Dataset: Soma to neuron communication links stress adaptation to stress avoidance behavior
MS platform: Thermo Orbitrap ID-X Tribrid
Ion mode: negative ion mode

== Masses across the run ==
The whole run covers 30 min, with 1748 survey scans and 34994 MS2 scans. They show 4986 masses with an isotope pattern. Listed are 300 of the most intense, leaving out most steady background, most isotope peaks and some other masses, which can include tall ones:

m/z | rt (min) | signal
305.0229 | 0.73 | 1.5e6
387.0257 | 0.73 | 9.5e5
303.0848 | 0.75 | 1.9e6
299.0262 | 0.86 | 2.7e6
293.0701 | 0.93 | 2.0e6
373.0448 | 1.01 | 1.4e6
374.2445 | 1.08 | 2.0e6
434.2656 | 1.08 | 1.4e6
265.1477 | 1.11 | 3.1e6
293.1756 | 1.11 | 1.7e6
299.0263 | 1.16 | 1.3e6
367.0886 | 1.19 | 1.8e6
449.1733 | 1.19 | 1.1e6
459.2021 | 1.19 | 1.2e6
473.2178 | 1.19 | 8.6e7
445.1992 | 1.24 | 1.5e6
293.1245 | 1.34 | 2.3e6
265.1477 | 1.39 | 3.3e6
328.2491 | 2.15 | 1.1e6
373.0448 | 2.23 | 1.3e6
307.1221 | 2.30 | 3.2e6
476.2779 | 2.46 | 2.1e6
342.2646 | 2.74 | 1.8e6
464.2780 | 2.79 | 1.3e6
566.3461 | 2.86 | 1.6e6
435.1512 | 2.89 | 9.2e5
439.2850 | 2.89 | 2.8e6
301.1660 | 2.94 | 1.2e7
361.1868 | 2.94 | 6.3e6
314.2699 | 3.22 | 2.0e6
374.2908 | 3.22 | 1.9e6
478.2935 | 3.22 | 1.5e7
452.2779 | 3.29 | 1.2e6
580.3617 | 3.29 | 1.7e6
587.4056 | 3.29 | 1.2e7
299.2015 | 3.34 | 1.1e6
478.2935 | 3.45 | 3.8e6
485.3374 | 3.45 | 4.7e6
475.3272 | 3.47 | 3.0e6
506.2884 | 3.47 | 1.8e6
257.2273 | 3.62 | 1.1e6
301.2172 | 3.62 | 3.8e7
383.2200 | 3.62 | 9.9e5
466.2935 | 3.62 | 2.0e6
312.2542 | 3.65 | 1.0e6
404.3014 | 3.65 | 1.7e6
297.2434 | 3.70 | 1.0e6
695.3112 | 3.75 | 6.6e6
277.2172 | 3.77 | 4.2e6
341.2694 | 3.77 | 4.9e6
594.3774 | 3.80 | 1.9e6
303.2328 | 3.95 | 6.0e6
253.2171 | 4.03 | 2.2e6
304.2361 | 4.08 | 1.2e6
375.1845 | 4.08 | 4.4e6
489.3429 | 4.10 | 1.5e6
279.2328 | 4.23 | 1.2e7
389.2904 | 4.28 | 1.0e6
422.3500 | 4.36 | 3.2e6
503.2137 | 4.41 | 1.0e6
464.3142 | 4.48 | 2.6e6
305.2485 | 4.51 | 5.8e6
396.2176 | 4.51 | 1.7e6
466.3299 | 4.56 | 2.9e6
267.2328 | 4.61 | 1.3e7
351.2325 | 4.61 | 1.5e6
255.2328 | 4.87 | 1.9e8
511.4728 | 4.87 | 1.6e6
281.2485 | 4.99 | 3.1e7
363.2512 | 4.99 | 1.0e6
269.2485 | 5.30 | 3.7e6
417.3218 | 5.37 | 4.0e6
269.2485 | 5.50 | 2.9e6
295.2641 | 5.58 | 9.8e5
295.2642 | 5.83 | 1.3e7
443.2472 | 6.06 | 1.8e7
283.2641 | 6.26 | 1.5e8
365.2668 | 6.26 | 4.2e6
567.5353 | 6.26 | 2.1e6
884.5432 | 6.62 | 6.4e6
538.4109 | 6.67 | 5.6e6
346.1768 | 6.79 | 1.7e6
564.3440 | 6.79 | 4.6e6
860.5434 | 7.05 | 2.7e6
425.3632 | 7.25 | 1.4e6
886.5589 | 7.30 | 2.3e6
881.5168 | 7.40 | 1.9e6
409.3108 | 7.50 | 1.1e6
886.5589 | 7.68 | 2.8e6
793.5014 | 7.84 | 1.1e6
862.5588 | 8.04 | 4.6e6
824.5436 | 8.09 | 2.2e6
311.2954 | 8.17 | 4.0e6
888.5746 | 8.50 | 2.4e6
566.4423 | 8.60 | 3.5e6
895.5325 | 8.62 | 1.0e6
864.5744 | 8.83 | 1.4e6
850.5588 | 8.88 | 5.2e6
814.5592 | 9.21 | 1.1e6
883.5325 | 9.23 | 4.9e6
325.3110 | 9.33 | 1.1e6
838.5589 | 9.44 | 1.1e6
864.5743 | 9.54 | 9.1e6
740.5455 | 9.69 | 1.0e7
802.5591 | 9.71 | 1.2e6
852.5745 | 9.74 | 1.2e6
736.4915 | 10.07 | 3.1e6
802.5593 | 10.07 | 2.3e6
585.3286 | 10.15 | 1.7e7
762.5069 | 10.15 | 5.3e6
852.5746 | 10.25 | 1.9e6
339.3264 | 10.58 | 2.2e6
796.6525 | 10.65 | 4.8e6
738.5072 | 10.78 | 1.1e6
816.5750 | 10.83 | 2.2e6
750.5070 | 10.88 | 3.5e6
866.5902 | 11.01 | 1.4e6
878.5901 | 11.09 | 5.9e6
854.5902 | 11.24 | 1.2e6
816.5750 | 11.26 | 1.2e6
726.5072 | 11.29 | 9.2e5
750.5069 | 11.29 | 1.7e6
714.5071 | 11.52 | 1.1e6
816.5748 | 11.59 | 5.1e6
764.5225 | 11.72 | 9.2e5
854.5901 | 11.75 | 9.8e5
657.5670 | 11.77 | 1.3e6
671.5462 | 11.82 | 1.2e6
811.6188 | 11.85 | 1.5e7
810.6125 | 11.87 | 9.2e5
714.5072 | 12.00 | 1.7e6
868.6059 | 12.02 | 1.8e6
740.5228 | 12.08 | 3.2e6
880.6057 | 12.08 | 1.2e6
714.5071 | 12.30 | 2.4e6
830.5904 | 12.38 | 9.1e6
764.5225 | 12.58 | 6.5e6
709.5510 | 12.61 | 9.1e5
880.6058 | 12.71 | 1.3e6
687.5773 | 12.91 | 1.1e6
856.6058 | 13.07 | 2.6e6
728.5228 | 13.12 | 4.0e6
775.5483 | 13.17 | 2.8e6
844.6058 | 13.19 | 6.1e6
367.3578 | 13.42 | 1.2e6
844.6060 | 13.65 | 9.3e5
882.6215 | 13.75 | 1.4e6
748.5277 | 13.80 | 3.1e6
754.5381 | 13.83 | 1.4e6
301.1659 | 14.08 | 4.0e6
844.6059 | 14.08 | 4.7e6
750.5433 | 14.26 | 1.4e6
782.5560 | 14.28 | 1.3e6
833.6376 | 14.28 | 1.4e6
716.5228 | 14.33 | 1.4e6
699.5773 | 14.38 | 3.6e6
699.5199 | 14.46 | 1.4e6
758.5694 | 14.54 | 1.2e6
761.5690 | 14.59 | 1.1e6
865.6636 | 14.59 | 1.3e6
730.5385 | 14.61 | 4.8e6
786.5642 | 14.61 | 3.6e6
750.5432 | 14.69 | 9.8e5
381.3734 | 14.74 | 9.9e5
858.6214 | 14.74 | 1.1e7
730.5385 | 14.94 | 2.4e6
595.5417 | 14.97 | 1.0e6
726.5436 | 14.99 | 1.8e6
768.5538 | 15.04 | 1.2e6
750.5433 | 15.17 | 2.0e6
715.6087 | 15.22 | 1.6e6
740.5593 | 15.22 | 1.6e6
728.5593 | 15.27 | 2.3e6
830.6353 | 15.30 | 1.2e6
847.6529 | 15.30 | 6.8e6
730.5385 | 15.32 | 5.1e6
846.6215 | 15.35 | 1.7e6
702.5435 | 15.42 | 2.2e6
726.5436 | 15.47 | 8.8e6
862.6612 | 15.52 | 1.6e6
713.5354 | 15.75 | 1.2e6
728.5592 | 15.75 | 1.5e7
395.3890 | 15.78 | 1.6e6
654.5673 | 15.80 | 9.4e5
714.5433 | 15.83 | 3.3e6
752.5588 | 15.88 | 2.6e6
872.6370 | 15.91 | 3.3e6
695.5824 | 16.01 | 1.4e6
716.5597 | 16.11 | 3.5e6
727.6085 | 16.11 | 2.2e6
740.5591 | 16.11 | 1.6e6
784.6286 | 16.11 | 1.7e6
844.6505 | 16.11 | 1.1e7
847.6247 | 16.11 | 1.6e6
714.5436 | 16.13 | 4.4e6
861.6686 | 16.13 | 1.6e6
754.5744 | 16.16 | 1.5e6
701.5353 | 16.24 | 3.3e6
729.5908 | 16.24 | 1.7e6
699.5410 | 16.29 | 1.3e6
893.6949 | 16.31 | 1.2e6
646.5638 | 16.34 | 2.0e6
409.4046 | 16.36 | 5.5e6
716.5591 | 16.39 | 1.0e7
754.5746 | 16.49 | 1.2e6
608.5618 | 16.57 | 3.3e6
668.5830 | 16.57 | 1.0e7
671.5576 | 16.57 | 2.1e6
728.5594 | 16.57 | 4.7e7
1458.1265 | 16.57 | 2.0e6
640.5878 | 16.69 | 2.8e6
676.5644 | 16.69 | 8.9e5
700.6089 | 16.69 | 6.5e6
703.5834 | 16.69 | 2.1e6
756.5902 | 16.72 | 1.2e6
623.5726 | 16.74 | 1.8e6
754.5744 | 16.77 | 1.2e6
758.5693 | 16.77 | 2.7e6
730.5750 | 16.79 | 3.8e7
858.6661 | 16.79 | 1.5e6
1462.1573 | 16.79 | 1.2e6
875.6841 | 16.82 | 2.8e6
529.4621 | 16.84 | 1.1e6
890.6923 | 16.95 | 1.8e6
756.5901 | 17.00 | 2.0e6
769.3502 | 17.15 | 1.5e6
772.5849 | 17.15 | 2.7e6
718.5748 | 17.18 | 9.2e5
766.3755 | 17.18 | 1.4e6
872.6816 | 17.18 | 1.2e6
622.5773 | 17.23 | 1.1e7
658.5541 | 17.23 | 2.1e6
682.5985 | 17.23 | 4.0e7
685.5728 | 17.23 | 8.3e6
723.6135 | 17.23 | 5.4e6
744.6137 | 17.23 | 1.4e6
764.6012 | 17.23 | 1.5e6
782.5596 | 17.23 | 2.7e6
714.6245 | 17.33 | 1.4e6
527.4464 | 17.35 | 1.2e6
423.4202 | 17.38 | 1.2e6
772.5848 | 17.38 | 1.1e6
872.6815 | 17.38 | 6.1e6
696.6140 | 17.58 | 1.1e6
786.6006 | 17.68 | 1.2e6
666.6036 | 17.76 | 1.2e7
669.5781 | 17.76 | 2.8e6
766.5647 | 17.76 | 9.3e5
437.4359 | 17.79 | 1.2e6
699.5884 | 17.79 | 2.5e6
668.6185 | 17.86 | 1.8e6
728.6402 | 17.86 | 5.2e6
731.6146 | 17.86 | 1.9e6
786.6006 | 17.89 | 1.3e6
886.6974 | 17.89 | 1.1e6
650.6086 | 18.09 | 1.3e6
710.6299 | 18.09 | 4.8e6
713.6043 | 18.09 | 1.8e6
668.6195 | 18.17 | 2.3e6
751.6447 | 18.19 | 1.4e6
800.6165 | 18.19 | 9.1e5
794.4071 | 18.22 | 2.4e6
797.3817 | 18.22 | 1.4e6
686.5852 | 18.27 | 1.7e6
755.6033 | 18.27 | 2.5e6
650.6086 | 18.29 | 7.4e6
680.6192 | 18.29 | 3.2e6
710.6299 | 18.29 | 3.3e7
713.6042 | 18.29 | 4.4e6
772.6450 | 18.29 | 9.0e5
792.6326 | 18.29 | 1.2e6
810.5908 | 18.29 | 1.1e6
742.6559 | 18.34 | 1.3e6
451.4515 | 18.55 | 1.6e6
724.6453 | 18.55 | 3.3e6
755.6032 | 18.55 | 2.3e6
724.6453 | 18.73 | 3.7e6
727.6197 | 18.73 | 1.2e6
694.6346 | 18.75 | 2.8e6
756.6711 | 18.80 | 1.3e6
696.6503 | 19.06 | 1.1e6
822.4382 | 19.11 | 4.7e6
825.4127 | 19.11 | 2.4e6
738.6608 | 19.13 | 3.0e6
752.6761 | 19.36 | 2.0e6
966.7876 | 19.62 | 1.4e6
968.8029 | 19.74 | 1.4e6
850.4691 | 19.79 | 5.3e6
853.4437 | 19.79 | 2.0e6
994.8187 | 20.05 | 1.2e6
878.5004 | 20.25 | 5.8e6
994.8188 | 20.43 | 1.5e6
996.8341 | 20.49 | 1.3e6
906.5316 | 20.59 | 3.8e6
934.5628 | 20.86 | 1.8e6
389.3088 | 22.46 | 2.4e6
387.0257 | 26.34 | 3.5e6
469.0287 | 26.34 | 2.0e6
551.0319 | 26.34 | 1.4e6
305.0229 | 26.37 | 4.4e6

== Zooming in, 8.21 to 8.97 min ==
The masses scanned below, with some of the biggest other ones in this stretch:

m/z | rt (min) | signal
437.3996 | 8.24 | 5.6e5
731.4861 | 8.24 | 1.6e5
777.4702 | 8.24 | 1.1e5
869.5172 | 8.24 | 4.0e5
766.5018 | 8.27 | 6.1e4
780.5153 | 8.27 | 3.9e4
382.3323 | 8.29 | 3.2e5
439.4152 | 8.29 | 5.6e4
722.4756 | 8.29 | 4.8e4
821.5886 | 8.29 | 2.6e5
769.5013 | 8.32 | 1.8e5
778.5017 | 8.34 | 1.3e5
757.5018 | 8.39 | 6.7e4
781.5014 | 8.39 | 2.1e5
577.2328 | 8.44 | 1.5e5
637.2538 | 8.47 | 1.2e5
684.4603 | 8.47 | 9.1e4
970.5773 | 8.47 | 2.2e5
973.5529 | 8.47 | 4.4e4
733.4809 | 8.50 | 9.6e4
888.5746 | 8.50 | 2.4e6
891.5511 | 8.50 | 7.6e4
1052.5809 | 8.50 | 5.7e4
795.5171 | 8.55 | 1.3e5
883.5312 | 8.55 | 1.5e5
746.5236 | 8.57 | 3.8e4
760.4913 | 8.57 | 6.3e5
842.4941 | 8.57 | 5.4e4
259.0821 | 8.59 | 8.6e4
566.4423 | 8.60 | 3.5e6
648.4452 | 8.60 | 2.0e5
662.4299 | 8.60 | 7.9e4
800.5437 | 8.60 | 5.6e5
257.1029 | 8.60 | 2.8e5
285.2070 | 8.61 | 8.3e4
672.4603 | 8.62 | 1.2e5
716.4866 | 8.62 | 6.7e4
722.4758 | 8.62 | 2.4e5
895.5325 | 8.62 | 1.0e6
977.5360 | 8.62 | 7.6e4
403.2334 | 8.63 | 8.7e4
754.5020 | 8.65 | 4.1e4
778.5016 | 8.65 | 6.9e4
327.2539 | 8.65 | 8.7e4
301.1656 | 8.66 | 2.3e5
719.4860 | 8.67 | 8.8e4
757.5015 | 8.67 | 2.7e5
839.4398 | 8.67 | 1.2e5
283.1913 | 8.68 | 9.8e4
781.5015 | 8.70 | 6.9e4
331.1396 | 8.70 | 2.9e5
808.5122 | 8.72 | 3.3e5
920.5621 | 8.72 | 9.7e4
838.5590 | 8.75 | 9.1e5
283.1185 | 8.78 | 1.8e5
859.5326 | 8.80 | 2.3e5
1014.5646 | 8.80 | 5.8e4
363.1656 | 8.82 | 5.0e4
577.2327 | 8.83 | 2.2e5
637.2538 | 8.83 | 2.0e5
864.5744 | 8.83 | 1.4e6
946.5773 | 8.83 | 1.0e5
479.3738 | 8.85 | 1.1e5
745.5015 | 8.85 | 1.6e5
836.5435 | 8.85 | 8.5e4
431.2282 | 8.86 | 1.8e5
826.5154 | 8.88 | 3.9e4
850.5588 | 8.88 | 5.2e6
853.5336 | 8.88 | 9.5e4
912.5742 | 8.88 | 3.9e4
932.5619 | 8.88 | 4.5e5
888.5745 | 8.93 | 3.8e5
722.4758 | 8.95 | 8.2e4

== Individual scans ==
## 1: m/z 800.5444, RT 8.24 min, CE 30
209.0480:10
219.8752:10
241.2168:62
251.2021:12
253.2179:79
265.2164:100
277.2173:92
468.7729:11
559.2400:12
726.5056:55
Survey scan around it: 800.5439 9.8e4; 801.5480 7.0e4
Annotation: Level 3: PC 33:3 | C41H76NO8P | [M+CH3COO]-. Sum composition; the individual chains are not resolved.
Peak formulas, by exact mass:
277.2173: C18H29O2-
265.2164: C17H29O2-
253.2179: C16H29O2-
251.2021: C16H27O2-
241.2168: C15H29O2-
209.0480: C13H7NO2-•

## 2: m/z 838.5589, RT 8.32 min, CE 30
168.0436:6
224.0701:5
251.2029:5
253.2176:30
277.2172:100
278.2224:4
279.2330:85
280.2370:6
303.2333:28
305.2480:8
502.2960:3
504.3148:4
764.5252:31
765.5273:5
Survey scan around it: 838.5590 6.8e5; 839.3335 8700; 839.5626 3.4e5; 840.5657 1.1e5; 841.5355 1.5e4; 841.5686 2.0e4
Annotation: The fragments point to phosphatidylcholine: PC 18:2_18:3, C44H78NO8P, [M+CH3COO]-. Chain lengths come from the fragments; sn-positions and double-bond positions are open.
Peak formulas, by exact mass:
764.5252: C43H75NO8P-
305.2480: C20H33O2-
303.2333: C20H31O2-
279.2330: C18H31O2-
277.2172: C18H29O2-
253.2176: C16H29O2-
224.0701: C7H15NO5P-
168.0436: C4H11NO4P-

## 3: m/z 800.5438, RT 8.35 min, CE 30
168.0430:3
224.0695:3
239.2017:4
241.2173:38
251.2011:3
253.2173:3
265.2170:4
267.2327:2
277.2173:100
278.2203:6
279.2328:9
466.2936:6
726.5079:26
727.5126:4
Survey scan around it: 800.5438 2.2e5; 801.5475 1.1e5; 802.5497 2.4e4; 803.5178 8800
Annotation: Fragments are those of a phosphatidylcholine. Mass fits PC 15:0_18:3, C41H76NO8P, as [M+CH3COO]-. Double-bond positions are not determined.
Peak formulas, by exact mass:
726.5079: C40H73NO8P-
466.2936: C22H45NO7P-
279.2328: C18H31O2-
277.2173: C18H29O2-
265.2170: C17H29O2-
241.2173: C15H29O2-
239.2017: C15H27O2-

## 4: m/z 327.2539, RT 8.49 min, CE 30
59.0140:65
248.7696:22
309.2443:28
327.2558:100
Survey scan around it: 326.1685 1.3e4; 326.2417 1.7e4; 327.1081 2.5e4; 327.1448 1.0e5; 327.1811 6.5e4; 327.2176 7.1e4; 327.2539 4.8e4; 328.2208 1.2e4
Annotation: Composition C19H35O4-; not identified further.
Peak formulas, by exact mass:
327.2558: precursor
309.2443: C19H33O3-
59.0140: C2H3O2-

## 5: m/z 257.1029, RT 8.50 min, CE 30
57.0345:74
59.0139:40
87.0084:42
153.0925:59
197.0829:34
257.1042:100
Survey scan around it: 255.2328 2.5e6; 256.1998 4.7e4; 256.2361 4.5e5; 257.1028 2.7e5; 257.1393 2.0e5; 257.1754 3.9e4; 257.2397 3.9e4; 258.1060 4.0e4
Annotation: Composition C12H17O6-; not identified further.
Peak formulas, by exact mass:
257.1042: precursor
197.0829: C10H13O4-
153.0925: C9H13O2-
87.0084: C3H3O3-
59.0139: C2H3O2-
57.0345: C3H5O-

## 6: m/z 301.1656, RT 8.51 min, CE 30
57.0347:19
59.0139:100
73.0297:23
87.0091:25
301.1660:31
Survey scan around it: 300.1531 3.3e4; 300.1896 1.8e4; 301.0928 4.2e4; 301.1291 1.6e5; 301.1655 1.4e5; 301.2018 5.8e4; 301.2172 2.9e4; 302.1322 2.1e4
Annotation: Composition C15H25O6-; not identified further.
Peak formulas, by exact mass:
301.1660: precursor
87.0091: C3H3O3-
73.0297: C3H5O2-
59.0139: C2H3O2-
57.0347: C3H5O-

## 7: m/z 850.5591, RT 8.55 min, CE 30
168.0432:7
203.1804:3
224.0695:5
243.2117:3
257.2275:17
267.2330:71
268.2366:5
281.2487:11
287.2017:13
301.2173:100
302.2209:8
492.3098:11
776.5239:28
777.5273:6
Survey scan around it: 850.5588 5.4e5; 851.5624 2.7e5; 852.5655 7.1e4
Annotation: Lipid: PC 17:1_20:5 (C45H78NO8P, [M+CH3COO]-). Double-bond positions are not determined.
Peak formulas, by exact mass:
776.5239: C44H75NO8P-
492.3098: C24H47NO7P-
301.2173: C20H29O2-
287.2017: C19H27O2-
281.2487: C18H33O2-
267.2330: C17H31O2-
257.2275: C19H29-
224.0695: C7H15NO5P-
168.0432: C4H11NO4P-

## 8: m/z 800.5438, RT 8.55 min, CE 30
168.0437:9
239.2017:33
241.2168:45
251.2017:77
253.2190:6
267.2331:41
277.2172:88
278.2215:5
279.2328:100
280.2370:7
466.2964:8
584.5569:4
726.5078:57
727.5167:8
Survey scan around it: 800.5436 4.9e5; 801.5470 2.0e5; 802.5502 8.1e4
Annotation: Lipid: PC 33:3 (C41H76NO8P, [M+CH3COO]-).
Peak formulas, by exact mass:
726.5078: C40H73NO8P-
279.2328: C18H31O2-
277.2172: C18H29O2-
267.2331: C17H31O2-
251.2017: C16H27O2-
241.2168: C15H29O2-
239.2017: C15H27O2-
168.0437: C4H11NO4P-

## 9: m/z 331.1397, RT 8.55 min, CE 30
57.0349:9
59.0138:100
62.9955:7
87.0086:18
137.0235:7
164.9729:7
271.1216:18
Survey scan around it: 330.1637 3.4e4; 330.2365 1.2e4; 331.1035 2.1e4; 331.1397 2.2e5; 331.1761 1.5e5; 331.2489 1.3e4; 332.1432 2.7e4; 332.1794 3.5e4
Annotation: Composition C15H23O8-; not identified further.
Peak formulas, by exact mass:
137.0235: C7H5O3-
87.0086: C3H3O3-
59.0138: C2H3O2-
57.0349: C3H5O-

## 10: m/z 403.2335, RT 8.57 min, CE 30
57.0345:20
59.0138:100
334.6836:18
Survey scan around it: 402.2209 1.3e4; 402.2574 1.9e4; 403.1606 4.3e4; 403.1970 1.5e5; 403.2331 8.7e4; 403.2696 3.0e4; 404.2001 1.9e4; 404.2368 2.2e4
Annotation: Composition C20H35O8-; not identified further.
Peak formulas, by exact mass:
59.0138: C2H3O2-
57.0345: C3H5O-

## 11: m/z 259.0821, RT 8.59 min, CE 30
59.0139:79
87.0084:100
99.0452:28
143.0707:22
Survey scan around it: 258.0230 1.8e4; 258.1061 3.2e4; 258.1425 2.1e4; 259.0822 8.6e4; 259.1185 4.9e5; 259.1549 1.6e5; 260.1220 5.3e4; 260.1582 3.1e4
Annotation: Composition C11H15O7-; not identified further.
Peak formulas, by exact mass:
143.0707: C7H11O3-
99.0452: C5H7O2-
87.0084: C3H3O3-
59.0139: C2H3O2-

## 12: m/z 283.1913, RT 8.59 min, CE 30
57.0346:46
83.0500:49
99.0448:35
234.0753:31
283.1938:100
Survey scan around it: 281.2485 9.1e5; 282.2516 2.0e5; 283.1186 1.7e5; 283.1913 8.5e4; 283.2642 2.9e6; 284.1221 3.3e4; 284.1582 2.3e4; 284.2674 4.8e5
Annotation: Composition C16H27O4-; not identified further.
Peak formulas, by exact mass:
283.1938: precursor
99.0448: C5H7O2-
83.0500: C5H7O-
57.0346: C3H5O-

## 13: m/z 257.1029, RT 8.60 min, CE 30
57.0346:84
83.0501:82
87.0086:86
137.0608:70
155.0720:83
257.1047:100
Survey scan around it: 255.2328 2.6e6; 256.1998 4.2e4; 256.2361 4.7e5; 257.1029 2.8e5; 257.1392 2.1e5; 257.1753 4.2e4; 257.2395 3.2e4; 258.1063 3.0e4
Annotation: Composition C12H17O6-; not identified further.
Peak formulas, by exact mass:
257.1047: precursor
155.0720: C8H11O3-
137.0608: C8H9O2-
87.0086: C3H3O3-
83.0501: C5H7O-
57.0346: C3H5O-

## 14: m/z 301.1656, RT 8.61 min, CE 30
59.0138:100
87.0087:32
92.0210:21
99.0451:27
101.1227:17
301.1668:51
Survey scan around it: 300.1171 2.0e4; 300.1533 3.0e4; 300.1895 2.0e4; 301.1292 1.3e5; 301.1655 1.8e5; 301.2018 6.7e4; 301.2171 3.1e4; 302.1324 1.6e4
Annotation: Composition C15H25O6-; not identified further.
Peak formulas, by exact mass:
301.1668: precursor
99.0451: C5H7O2-
87.0087: C3H3O3-
59.0138: C2H3O2-

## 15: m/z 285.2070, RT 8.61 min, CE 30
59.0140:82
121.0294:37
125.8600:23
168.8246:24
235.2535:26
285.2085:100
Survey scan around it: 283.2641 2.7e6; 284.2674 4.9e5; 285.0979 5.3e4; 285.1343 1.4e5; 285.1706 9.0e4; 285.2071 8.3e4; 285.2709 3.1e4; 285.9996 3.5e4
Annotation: Composition C16H29O4-; not identified further.
Peak formulas, by exact mass:
285.2085: precursor
121.0294: C7H5O2-
59.0140: C2H3O2-

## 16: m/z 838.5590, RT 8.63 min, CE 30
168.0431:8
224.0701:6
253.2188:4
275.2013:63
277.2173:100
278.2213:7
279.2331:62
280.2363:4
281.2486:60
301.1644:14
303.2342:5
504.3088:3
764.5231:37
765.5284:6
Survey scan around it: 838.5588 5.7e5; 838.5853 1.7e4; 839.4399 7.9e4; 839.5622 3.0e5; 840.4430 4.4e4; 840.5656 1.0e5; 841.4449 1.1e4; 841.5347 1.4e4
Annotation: Fragments are those of a phosphatidylcholine. Mass fits PC 36:5, C44H78NO8P, as [M+CH3COO]-. Only the total of carbons and double bonds is known.
Peak formulas, by exact mass:
764.5231: C43H75NO8P-
281.2486: C18H33O2-
279.2331: C18H31O2-
277.2173: C18H29O2-
275.2013: C18H27O2-
224.0701: C7H15NO5P-
168.0431: C4H11NO4P-

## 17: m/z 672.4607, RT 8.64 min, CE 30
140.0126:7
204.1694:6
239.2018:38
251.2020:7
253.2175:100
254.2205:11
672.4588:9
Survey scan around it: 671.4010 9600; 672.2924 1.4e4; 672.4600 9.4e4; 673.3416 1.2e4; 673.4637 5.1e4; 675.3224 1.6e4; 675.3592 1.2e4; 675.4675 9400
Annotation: Lipid: PE 15:1_16:1 (C36H68NO8P, [M-H]-). Chain lengths come from the fragments; sn-positions and double-bond positions are open.
Peak formulas, by exact mass:
672.4588: precursor
253.2175: C16H29O2-
251.2020: C16H27O2-
239.2018: C15H27O2-
140.0126: C2H7NO4P-

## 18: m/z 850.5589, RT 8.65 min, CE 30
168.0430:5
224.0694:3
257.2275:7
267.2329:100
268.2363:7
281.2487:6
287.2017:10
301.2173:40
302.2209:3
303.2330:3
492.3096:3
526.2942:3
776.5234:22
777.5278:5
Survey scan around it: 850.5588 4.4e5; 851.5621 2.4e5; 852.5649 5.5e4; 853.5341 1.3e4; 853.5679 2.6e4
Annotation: PC 17:1_20:5, C45H78NO8P, [M+CH3COO]-; phosphatidylcholine by its class-specific fragments.
Peak formulas, by exact mass:
776.5234: C44H75NO8P-
301.2173: C20H29O2-
287.2017: C19H27O2-
281.2487: C18H33O2-
267.2329: C17H31O2-
257.2275: C19H29-
168.0430: C4H11NO4P-

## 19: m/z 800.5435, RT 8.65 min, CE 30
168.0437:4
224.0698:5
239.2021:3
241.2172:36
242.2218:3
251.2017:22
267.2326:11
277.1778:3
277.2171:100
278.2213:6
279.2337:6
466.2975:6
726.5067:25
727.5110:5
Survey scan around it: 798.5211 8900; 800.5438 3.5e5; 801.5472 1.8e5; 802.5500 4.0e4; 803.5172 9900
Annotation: Fragments are those of a phosphatidylcholine. Mass fits PC 15:0_18:3, C41H76NO8P, as [M+CH3COO]-. Chain lengths come from the fragments; sn-positions and double-bond positions are open.
Peak formulas, by exact mass:
726.5067: C40H73NO8P-
279.2337: C18H31O2-
277.2171: C18H29O2-
267.2326: C17H31O2-
251.2017: C16H27O2-
241.2172: C15H29O2-
224.0698: C7H15NO5P-
168.0437: C4H11NO4P-

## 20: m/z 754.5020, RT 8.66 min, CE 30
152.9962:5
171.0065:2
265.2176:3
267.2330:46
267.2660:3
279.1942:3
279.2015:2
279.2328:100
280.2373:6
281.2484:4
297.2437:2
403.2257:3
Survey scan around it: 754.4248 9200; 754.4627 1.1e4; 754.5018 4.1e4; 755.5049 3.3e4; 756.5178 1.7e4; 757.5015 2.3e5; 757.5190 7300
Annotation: Ion formula probably C41H73NO9P-.
Peak formulas, by exact mass:
279.2328: C18H31O2-
267.2330: C17H31O2-
152.9962: C3H6O5P-

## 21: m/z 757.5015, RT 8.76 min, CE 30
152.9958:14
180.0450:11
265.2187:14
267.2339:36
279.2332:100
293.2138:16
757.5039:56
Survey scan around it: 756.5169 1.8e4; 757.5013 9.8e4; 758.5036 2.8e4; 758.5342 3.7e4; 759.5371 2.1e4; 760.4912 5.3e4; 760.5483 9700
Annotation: Fragments are those of a phosphatidylglycerol (or its isomer BMP). Mass fits PG 17:1_18:2, C41H75O10P, as [M-H]-. Double-bond positions are not determined.
Peak formulas, by exact mass:
757.5039: precursor
279.2332: C18H31O2-
152.9958: C3H6O5P-

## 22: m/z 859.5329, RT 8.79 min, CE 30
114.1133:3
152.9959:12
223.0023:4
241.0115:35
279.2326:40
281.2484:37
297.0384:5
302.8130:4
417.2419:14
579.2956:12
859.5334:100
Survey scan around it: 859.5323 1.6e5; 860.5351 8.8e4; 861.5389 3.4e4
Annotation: phosphatidylinositol; PI 18:1_18:2; C45H81O13P; [M-H]-. Double-bond positions are not determined.
Peak formulas, by exact mass:
859.5334: precursor
579.2956: C27H48O11P-
417.2419: C21H38O6P-
297.0384: C9H14O9P-
281.2484: C18H33O2-
279.2326: C18H31O2-
241.0115: C6H10O8P-
152.9959: C3H6O5P-

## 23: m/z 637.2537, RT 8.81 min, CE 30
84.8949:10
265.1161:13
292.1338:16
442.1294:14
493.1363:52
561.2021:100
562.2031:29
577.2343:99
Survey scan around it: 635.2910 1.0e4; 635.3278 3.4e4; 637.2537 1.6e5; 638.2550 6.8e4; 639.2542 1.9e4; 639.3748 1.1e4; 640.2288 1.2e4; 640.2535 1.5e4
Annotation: Precursor ion composition C31H35F2N8O3S-; no structure assigned.
Peak formulas, by exact mass:
561.2021: C30H29F2N5O2S-•
493.1363: C23H19F2N8OS-

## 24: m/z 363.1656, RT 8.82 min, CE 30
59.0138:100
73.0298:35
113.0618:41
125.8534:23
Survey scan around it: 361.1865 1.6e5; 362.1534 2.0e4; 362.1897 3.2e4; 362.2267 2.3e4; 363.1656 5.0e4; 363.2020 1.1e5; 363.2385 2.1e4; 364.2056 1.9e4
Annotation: Composition C16H27O9-; not identified further.
Peak formulas, by exact mass:
113.0618: C6H9O2-
73.0298: C3H5O2-
59.0138: C2H3O2-

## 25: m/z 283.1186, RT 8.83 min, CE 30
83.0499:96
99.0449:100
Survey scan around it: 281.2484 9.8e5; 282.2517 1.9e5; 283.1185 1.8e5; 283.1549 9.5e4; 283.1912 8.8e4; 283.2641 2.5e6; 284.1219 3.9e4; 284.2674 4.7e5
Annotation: Composition C14H19O6-; not identified further.
Peak formulas, by exact mass:
99.0449: C5H7O2-
83.0499: C5H7O-

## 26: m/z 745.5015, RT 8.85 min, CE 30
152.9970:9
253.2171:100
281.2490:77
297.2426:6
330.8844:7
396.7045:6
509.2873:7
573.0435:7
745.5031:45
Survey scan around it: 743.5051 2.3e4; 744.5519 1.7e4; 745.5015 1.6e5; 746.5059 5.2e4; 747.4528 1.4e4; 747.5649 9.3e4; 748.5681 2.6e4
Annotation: phosphatidylglycerol (or its isomer BMP); PG 16:1_18:1; C40H75O10P; [M-H]-.
Peak formulas, by exact mass:
745.5031: precursor
509.2873: C24H46O9P-
297.2426: C18H33O3-
281.2490: C18H33O2-
253.2171: C16H29O2-

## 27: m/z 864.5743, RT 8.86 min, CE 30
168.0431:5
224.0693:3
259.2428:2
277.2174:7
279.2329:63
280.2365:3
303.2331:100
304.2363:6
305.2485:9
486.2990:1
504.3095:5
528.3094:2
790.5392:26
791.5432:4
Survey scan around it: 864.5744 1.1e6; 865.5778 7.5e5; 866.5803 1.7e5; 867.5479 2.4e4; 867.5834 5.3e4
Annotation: PC 18:2_20:4, C46H80NO8P, [M+CH3COO]-; phosphatidylcholine by its class-specific fragments.
Peak formulas, by exact mass:
790.5392: C45H77NO8P-
504.3095: C25H47NO7P-
305.2485: C20H33O2-
303.2331: C20H31O2-
279.2329: C18H31O2-
277.2174: C18H29O2-
168.0431: C4H11NO4P-

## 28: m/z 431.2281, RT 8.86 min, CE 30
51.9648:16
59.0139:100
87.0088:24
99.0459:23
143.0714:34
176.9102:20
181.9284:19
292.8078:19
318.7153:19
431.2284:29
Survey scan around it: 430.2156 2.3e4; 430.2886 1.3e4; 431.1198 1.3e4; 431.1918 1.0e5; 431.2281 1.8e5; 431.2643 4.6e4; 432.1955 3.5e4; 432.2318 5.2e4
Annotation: Composition C21H35O9-; not identified further.
Peak formulas, by exact mass:
431.2284: precursor
143.0714: C7H11O3-
99.0459: C5H7O2-
87.0088: C3H3O3-
59.0139: C2H3O2-

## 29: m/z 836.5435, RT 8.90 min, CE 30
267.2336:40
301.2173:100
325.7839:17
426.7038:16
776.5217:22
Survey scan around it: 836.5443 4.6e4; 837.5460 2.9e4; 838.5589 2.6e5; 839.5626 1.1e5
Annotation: Level 3: PC 17:1_20:5 | C45H78NO8P | [M+HCOO]-. Chain lengths come from the fragments; sn-positions and double-bond positions are open.
Peak formulas, by exact mass:
776.5217: C44H75NO8P-
301.2173: C20H29O2-
267.2336: C17H31O2-

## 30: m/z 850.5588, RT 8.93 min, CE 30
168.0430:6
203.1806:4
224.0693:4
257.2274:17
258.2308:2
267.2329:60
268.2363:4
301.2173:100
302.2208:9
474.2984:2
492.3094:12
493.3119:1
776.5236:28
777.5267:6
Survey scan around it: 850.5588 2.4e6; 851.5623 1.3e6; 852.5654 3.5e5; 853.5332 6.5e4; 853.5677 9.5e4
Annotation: PC 17:1_20:5, C45H78NO8P, [M+CH3COO]-; phosphatidylcholine by its class-specific fragments.
Peak formulas, by exact mass:
776.5236: C44H75NO8P-
492.3094: C24H47NO7P-
301.2173: C20H29O2-
267.2329: C17H31O2-
257.2274: C19H29-
168.0430: C4H11NO4P-

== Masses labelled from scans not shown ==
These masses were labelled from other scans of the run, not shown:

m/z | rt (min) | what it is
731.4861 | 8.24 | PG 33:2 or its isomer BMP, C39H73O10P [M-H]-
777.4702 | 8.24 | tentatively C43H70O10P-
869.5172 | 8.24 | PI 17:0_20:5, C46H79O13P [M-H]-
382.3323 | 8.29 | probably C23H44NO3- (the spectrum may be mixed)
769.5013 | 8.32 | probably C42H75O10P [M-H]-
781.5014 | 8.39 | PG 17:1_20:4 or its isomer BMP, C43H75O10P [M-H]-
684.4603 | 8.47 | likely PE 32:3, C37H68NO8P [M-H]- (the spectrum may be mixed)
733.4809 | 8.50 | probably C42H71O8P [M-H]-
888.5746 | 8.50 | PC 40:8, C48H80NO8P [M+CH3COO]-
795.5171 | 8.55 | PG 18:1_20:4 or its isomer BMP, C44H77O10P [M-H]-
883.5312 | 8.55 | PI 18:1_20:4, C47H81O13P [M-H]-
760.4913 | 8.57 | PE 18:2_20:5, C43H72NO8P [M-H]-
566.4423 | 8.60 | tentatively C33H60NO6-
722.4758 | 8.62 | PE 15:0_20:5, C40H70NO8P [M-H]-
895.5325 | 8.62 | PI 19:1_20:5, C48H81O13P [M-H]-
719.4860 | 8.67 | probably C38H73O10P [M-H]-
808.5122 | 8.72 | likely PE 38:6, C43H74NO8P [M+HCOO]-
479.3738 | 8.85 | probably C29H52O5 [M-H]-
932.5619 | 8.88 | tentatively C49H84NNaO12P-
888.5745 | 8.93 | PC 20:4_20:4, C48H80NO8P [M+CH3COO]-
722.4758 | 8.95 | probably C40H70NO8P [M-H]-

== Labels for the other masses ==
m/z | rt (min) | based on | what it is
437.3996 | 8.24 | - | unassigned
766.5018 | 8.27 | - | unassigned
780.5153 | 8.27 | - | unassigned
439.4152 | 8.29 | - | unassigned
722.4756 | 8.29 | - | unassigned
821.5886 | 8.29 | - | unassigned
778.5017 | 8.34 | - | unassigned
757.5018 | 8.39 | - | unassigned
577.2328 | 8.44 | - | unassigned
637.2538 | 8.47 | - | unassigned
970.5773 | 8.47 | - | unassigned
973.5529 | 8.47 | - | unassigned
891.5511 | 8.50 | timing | probably [M+NO3]- of the molecule that gives 888.5746 (PC 40:8)
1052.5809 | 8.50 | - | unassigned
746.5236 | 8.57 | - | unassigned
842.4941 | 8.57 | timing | probably [M-H+CH3COONa]- of the molecule that gives 760.4913 (PE 18:2_20:5)
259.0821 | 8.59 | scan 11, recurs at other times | C11H15O7- (perhaps background, or a peak's tail)
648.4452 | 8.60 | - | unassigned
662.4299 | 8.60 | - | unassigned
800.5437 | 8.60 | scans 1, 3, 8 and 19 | PC 33:3, C41H76NO8P [M+CH3COO]-
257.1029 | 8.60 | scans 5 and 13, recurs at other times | C12H17O6- (perhaps background, or a peak's tail)
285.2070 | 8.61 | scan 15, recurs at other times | C16H29O4- (perhaps background, or a peak's tail)
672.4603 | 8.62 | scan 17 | PE 15:1_16:1, C36H68NO8P [M-H]-
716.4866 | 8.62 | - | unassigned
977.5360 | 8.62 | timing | probably [M-H+CH3COONa]- of the molecule that gives 895.5325 (PI 19:1_20:5)
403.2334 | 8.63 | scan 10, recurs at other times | C20H35O8- (perhaps background, or a peak's tail)
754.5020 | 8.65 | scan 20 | tentatively C41H73NO9P-
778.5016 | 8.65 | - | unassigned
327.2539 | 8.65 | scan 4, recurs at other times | C19H35O4- (perhaps background, or a peak's tail)
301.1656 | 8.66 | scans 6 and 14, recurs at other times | C15H25O6- (perhaps background, or a peak's tail)
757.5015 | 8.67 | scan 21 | PG 17:1_18:2 or its isomer BMP, C41H75O10P [M-H]-
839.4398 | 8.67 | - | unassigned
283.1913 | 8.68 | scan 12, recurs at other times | C16H27O4- (perhaps background, or a peak's tail)
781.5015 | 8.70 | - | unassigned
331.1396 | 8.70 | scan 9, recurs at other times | C15H23O8- (perhaps background, or a peak's tail)
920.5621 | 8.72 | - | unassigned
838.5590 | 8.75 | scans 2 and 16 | PC 18:2_18:3, C44H78NO8P [M+CH3COO]-
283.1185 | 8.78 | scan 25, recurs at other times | C14H19O6- (perhaps background, or a peak's tail)
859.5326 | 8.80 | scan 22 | PI 18:1_18:2, C45H81O13P [M-H]-
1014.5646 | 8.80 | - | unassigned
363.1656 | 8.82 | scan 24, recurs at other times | C16H27O9- (perhaps background, or a peak's tail)
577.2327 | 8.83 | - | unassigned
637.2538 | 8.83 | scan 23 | C31H35F2N8O3S-
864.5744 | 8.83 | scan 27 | PC 18:2_20:4, C46H80NO8P [M+CH3COO]-
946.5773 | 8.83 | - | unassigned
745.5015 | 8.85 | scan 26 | PG 16:1_18:1 or its isomer BMP, C40H75O10P [M-H]-
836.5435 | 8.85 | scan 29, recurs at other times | PC 17:1_20:5, C45H78NO8P [M+HCOO]- (perhaps background, or a peak's tail)
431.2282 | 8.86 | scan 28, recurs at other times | C21H35O9- (perhaps background, or a peak's tail)
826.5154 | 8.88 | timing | probably [M+Cl]- of the molecule that gives 850.5588 (PC 17:1_20:5)
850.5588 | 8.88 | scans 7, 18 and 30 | PC 17:1_20:5, C45H78NO8P [M+CH3COO]-
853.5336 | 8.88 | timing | probably [M+NO3]- of the molecule that gives 850.5588 (PC 17:1_20:5)
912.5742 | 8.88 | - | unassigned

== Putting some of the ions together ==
- At 8.50 min, 2 masses probably come from one molecule, PC 40:8 (C48H80NO8P): 888.5746 [M+CH3COO]- and 891.5511 [M+NO3]-.
- At 8.57 min, 2 masses probably come from one molecule, PE 18:2_20:5 (C43H72NO8P): 760.4913 [M-H]- and 842.4941 [M-H+CH3COONa]-.
- At 8.62 min, 2 masses probably come from one molecule, PI 19:1_20:5 (C48H81O13P): 895.5325 [M-H]- and 977.5360 [M-H+CH3COONa]-.
- At 8.88 min, 3 masses probably come from one molecule, PC 17:1_20:5 (C45H78NO8P): 850.5588 [M+CH3COO]-, 826.5154 [M+Cl]- and 853.5336 [M+NO3]-.